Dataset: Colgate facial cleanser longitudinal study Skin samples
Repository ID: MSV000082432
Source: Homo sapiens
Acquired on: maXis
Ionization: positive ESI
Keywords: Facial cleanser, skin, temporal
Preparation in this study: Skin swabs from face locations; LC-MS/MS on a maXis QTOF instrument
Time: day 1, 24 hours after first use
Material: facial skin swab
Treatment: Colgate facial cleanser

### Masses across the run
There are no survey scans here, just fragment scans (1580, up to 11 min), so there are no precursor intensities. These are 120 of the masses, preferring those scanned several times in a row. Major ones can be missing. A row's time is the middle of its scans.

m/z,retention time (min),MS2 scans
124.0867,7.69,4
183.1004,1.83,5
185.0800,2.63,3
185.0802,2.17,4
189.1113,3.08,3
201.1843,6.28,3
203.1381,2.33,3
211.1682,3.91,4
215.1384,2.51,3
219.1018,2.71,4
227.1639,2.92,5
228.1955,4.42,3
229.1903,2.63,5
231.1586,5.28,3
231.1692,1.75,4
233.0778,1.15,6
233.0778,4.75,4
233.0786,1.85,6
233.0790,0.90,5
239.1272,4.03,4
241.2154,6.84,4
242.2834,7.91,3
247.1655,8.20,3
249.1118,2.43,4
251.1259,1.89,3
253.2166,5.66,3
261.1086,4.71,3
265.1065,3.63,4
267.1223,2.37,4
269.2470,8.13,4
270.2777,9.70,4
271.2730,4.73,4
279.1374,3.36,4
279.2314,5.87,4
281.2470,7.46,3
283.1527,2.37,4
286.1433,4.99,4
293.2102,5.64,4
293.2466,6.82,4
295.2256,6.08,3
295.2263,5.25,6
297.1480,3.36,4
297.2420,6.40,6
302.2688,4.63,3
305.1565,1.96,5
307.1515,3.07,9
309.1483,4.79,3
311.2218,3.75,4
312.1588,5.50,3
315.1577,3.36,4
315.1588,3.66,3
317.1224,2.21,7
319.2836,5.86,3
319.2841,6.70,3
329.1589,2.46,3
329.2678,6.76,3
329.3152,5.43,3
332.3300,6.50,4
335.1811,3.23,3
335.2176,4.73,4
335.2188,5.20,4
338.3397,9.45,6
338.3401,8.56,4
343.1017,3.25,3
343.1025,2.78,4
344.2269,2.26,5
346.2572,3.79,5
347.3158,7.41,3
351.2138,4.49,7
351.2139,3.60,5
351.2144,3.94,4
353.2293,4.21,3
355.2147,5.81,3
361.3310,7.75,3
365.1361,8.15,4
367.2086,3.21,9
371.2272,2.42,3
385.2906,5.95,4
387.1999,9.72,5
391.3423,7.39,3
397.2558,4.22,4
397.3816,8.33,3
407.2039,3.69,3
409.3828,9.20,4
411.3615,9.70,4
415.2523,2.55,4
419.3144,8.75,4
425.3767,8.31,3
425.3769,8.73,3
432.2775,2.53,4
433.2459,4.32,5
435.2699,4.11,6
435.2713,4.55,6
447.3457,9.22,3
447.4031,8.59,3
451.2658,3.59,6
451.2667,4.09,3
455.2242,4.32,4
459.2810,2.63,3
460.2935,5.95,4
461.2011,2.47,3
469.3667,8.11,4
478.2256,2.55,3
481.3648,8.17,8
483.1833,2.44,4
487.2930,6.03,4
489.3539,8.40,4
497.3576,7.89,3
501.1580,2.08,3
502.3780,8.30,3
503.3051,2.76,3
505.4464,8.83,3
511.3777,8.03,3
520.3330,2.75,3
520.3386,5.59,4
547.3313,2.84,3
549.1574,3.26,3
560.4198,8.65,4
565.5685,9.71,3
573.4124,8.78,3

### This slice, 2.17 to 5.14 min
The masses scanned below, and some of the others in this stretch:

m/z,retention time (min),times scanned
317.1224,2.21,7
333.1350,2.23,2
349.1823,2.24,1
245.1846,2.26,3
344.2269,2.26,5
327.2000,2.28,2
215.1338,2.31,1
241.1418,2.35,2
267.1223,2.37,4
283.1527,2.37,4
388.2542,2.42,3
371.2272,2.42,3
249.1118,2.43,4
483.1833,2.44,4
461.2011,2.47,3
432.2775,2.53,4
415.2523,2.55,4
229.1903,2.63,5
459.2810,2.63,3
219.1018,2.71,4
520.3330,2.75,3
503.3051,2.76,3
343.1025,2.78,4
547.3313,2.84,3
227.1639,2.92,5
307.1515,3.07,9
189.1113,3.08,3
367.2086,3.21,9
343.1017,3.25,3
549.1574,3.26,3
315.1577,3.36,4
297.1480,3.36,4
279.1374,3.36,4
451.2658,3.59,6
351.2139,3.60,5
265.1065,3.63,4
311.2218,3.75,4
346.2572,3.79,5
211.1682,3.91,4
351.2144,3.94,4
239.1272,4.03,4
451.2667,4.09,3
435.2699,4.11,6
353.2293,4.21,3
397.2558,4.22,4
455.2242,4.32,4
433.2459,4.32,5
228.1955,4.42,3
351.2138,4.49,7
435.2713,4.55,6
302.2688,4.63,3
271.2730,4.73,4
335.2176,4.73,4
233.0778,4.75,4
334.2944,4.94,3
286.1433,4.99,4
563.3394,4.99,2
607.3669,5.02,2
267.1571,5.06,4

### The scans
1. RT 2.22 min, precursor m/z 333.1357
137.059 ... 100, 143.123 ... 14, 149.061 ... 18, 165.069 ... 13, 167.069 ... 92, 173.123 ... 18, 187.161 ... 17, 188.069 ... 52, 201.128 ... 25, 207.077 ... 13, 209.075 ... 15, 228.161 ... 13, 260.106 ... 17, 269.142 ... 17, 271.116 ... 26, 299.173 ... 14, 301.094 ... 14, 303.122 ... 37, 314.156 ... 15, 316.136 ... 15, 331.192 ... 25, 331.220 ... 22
Ion formula C18H21O6+; adduct and structure open. A better scan would help confirm this.

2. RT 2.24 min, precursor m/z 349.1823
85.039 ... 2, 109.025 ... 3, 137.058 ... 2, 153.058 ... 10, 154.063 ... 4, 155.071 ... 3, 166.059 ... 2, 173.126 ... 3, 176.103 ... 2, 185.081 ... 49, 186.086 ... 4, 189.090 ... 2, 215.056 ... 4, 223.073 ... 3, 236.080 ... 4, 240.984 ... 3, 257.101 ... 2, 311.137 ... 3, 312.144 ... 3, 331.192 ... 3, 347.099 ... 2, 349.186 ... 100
[M+Na]+ of C14H30O8, probably heptaethylene glycol, OCCOCCOCCOCCOCCOCCOCCO. Likely class: Organooxygen compounds. This ion alone may not settle the call.
Peak formulas, by exact mass:
349.186: C14H30NaO8+ precursor
185.081: C9H13O4+
155.071: C8H11O3+

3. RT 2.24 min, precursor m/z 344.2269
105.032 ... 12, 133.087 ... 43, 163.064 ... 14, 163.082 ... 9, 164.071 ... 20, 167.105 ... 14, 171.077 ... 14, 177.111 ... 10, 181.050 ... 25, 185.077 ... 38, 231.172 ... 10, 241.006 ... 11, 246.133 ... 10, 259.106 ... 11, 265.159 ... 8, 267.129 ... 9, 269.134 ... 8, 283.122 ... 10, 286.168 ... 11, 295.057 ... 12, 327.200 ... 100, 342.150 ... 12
Elutes with scan 2, and together they fit one molecule, C14H30O8, as [M+Na]+ there and [M+NH4]+ here. That would make the ion C14H34NO8+.
Peak formulas, by exact mass:
327.200: C14H31O8+
246.133: C11H20NO5+
177.111: C8H17O4+
167.105: C10H15O2+
164.071: C9H10NO2+
105.032: C7H5O+

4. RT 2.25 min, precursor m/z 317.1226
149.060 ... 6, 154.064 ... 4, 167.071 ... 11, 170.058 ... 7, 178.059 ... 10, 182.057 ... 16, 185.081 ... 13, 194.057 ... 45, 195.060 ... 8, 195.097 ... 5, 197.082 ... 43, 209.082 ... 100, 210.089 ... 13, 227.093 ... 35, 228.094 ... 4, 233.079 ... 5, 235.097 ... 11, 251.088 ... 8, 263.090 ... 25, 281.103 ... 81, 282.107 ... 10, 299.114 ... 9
C14H21O8+; most likely C14H20O8 as [M+H]+. No structure assigned.
Peak formulas, by exact mass:
299.114: C14H19O7+
281.103: C14H17O6+
263.090: C14H15O5+
235.097: C13H15O4+
233.079: C13H13O4+
209.082: C11H13O4+
197.082: C10H13O4+
185.081: C9H13O4+
167.071: C9H11O3+
149.060: C9H9O2+

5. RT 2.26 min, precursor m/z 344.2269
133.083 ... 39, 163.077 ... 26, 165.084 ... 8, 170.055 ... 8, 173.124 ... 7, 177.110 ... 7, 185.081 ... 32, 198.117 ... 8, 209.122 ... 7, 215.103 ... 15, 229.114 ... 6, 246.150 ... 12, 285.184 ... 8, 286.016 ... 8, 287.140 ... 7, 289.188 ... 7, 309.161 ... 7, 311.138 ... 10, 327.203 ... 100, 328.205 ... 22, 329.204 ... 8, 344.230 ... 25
Elutes with scan 2, and together they fit one molecule, C14H30O8, as [M+Na]+ there and [M+NH4]+ here. [M+NH4]+ of C14H30O8; best candidate, uncertain: heptaethylene glycol, OCCOCCOCCOCCOCCOCCOCCO. A better scan would help confirm this.
Peak formulas, by exact mass:
344.230: C14H34NO8+ precursor
327.203: C14H31O8+
185.081: C9H13O4+
Ranked candidates for C14H30O8 [M+NH4]+:
heptaethylene glycol, OCCOCCOCCOCCOCCOCCOCCO: 0.57
something else: 0.43

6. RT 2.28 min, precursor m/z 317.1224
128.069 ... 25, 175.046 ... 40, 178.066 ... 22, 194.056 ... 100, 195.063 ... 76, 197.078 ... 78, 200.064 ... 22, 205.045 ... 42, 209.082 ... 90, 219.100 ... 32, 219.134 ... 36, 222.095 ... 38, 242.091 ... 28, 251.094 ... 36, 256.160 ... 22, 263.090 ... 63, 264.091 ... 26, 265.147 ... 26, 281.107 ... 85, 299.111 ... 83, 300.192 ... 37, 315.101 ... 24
Tentative composition C14H21O8+. Some main peaks are unassigned, so the spectrum may be mixed.

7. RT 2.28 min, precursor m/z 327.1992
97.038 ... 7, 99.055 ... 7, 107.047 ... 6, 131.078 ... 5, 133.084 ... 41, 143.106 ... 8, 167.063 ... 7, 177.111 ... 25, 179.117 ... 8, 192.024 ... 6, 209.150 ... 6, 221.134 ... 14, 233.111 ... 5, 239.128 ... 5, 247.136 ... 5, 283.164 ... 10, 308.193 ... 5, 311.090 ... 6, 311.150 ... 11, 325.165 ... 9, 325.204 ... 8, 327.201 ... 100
Comes out with scan 2, and together they fit one molecule, C14H30O8, as [M+Na]+ there and [M+H]+ here. The ion is then C14H31O8+.

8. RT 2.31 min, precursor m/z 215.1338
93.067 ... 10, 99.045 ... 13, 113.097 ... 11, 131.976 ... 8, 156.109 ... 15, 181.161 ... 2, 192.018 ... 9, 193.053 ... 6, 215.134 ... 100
Not annotated.

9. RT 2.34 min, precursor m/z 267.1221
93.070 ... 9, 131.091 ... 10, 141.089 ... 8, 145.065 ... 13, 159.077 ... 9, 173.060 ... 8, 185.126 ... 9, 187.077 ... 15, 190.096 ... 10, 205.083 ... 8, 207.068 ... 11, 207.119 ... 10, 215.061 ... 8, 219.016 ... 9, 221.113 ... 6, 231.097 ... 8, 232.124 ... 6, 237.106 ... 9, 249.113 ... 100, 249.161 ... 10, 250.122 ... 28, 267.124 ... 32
C14H19O5+; most likely C14H18O5 as [M+H]+. No structure assigned.
Peak formulas, by exact mass:
267.124: C14H19O5+ precursor
249.113: C14H17O4+
173.060: C11H9O2+
145.065: C10H9O+
93.070: C7H9+
Ranked candidates for C14H18O5 [M+H]+:
Quadricinctone A, COc1cc(OC)c2c(c1C)C(C)(C(C)O)OC2=O: 0.12
Banksialactone D, COc1cc(OC)c2c(c1C)C(C)(O)C(C)OC2=O: 0.04
something else: 0.84

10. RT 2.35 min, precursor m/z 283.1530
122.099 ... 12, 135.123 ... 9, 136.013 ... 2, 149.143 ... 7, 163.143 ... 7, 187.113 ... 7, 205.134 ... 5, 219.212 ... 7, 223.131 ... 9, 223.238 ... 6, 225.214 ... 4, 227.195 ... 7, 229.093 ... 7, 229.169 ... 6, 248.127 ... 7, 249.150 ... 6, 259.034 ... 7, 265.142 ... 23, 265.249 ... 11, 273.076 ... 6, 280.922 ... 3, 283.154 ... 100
Tentative composition C15H23O5+.

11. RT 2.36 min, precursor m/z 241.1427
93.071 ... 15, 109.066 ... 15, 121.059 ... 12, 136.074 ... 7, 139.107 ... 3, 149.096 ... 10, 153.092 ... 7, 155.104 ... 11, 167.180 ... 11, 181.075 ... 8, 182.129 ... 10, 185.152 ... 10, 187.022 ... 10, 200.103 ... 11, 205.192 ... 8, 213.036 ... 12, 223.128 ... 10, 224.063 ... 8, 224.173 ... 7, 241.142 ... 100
Fragments with one fitting formula: 109.066 C7H9O+, 93.071 C7H9+.

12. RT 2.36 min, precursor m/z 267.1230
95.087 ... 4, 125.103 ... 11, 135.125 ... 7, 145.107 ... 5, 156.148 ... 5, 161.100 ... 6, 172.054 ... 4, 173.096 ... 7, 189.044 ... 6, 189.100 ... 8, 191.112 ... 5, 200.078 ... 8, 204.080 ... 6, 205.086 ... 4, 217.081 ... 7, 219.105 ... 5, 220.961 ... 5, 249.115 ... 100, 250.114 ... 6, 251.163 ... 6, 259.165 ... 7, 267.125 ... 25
Ion formula C14H19O5+; adduct and structure open. A better scan would help confirm this.

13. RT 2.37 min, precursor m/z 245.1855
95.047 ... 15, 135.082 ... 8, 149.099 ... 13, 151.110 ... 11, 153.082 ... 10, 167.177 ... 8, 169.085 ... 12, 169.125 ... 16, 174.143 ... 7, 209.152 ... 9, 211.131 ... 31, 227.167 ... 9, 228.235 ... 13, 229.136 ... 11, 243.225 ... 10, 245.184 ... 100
Ion formula C12H25N2O3+; adduct and structure open. A better scan would help confirm this.

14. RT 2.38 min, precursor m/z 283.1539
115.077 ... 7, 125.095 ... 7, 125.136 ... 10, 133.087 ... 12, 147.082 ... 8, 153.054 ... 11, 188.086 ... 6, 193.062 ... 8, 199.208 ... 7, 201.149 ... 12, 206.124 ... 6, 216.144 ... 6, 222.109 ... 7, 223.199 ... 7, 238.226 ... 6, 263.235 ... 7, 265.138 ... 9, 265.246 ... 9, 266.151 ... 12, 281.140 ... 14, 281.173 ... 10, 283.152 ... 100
Tentative composition C15H23O5+.

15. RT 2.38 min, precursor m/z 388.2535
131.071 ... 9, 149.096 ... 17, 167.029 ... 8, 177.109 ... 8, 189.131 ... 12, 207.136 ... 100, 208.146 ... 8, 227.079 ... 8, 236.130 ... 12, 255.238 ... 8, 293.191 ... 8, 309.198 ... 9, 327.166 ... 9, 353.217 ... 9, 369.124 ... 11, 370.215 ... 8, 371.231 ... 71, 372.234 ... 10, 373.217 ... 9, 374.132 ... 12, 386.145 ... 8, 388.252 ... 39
Ion formula C16H38NO9+; adduct and structure open. A better scan would help confirm this. Some main peaks are unassigned, so the spectrum may be mixed.

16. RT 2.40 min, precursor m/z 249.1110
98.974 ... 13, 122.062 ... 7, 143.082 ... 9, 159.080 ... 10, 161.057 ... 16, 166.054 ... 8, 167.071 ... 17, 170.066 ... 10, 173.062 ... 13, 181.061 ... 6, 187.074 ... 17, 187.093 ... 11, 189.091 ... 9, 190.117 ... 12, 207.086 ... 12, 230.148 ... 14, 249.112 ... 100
Tentative composition C14H17O4+.

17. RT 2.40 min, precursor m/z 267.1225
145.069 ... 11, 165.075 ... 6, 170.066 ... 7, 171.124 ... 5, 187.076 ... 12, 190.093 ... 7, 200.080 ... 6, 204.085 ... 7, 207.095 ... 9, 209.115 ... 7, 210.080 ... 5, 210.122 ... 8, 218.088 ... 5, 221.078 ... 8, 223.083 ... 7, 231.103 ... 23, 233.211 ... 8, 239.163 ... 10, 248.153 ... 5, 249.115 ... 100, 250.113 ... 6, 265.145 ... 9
Tentative composition C14H19O5+. A better scan would help confirm this.

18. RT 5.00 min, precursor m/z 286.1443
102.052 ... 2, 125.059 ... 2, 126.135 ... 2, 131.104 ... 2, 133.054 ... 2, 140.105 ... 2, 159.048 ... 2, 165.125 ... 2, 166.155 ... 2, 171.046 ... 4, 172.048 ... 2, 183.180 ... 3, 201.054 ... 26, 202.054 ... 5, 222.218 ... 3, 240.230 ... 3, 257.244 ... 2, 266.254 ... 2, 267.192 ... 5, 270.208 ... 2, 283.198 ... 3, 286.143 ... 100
Tentative composition C17H20NO3+.
Peak formulas, by exact mass:
286.143: C17H20NO3+ precursor
201.054: C12H9O3+
125.059: C7H9O2+

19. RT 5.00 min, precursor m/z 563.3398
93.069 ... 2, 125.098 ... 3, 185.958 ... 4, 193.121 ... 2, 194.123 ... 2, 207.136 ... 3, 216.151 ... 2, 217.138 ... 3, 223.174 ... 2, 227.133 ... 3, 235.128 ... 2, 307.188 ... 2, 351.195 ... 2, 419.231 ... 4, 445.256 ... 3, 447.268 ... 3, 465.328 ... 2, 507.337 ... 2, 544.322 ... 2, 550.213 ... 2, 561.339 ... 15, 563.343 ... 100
Ion formula C26H52NaO11+; adduct and structure open. This ion alone may not settle the call.

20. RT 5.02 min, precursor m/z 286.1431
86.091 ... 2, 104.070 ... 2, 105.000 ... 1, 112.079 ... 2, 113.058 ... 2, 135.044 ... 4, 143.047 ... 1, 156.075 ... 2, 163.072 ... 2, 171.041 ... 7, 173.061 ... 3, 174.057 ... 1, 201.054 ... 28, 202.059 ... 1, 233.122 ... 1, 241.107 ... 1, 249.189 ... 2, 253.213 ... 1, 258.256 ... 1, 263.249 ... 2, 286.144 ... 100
Ion formula C17H20NO3+; adduct and structure open. A better scan would help confirm this.
Peak formulas, by exact mass:
286.144: C17H20NO3+ precursor
201.054: C12H9O3+
135.044: C8H7O2+
113.058: C6H9O2+
104.070: C4H10NO2+

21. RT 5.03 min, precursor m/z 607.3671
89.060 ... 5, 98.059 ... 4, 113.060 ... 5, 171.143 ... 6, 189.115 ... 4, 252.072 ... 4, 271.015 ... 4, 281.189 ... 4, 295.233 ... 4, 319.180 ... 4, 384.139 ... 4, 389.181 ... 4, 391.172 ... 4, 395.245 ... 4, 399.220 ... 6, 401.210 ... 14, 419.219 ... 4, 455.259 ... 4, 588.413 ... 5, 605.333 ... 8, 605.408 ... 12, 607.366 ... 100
Tentative composition C28H56NaO12+. This ion alone may not settle the call.

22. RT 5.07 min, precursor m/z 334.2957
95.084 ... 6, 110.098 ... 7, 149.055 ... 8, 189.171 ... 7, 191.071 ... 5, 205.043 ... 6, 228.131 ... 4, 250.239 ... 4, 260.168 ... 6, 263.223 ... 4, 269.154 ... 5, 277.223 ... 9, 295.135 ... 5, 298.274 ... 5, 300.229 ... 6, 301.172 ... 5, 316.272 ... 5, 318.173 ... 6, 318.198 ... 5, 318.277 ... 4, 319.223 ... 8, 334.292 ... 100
Tentative composition C18H40NO4+. A better scan would help confirm this.

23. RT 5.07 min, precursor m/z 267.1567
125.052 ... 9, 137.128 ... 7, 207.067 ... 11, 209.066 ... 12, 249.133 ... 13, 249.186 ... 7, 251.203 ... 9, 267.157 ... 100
Tentative composition C15H23O4+. A better scan would help confirm this.

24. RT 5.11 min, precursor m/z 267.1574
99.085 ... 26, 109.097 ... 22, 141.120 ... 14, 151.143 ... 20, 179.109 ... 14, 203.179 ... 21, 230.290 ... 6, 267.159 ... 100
Tentative composition C15H23O4+. A better scan would help confirm this.

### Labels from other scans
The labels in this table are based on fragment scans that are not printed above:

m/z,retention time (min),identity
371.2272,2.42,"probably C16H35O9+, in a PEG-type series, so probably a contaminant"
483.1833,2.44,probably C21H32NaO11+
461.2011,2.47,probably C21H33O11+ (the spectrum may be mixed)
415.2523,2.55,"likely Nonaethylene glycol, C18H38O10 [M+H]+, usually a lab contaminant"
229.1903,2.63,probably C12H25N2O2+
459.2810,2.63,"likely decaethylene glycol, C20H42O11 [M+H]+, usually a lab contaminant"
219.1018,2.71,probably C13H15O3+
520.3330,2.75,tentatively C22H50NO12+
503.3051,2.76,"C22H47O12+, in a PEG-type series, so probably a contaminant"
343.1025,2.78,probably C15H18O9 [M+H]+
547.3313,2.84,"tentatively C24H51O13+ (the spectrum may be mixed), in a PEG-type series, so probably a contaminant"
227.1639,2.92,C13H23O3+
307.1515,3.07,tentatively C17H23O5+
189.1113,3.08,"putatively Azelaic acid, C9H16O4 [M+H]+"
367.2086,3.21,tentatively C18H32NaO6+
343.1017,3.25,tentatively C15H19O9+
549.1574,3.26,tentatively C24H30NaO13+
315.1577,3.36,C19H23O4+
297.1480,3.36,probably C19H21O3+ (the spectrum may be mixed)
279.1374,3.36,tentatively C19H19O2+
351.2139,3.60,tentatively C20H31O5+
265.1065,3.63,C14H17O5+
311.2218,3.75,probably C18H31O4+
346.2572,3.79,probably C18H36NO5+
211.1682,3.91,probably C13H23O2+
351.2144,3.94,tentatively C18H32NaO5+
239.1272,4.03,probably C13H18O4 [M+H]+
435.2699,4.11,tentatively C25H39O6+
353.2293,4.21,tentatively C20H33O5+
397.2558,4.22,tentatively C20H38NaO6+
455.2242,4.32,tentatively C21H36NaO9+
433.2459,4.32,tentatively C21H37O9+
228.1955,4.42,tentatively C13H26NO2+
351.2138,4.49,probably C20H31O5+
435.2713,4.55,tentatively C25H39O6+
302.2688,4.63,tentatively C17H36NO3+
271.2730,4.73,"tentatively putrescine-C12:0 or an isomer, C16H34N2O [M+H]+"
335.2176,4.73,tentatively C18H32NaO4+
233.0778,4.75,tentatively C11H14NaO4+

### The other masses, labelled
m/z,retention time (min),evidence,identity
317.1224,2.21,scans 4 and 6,probably C14H20O8 [M+H]+
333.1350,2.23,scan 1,probably C18H21O6+
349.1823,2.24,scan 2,"likely heptaethylene glycol, C14H30O8 [M+Na]+, usually a lab contaminant"
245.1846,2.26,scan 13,probably C12H25N2O3+
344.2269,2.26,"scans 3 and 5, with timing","probably [M+NH4]+ of the molecule that gives 349.1823 (likely heptaethylene glycol), usually a lab contaminant"
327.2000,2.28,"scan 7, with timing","probably [M+H]+ of the molecule that gives 349.1823 (likely heptaethylene glycol), usually a lab contaminant"
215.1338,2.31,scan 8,unknown
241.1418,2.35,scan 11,unknown
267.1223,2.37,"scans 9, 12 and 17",probably C14H18O5 [M+H]+
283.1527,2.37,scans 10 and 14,tentatively C15H23O5+
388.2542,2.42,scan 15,probably C16H38NO9+ (the spectrum may be mixed)
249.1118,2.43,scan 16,tentatively C14H17O4+
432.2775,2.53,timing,"probably [M+NH4]+ of the molecule that gives 415.2523 (likely Nonaethylene glycol), usually a lab contaminant"
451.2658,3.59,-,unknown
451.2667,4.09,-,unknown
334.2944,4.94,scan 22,tentatively C18H40NO4+
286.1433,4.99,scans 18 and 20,tentatively C17H20NO3+
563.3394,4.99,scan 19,probably C26H52NaO11+
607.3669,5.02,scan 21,tentatively C28H56NaO12+
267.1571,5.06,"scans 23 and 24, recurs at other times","tentatively C15H23O4+ (perhaps background, or a peak's tail)"

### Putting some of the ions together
- At 2.24 min, 3 masses probably come from one molecule, likely heptaethylene glycol (C14H30O8), usually a lab contaminant: 349.1823 [M+Na]+, 327.2000 [M+H]+ and 344.2269 [M+NH4]+.
- At 2.55 min, 2 masses probably come from one molecule, likely Nonaethylene glycol (C18H38O10), usually a lab contaminant: 415.2523 [M+H]+ and 432.2775 [M+NH4]+.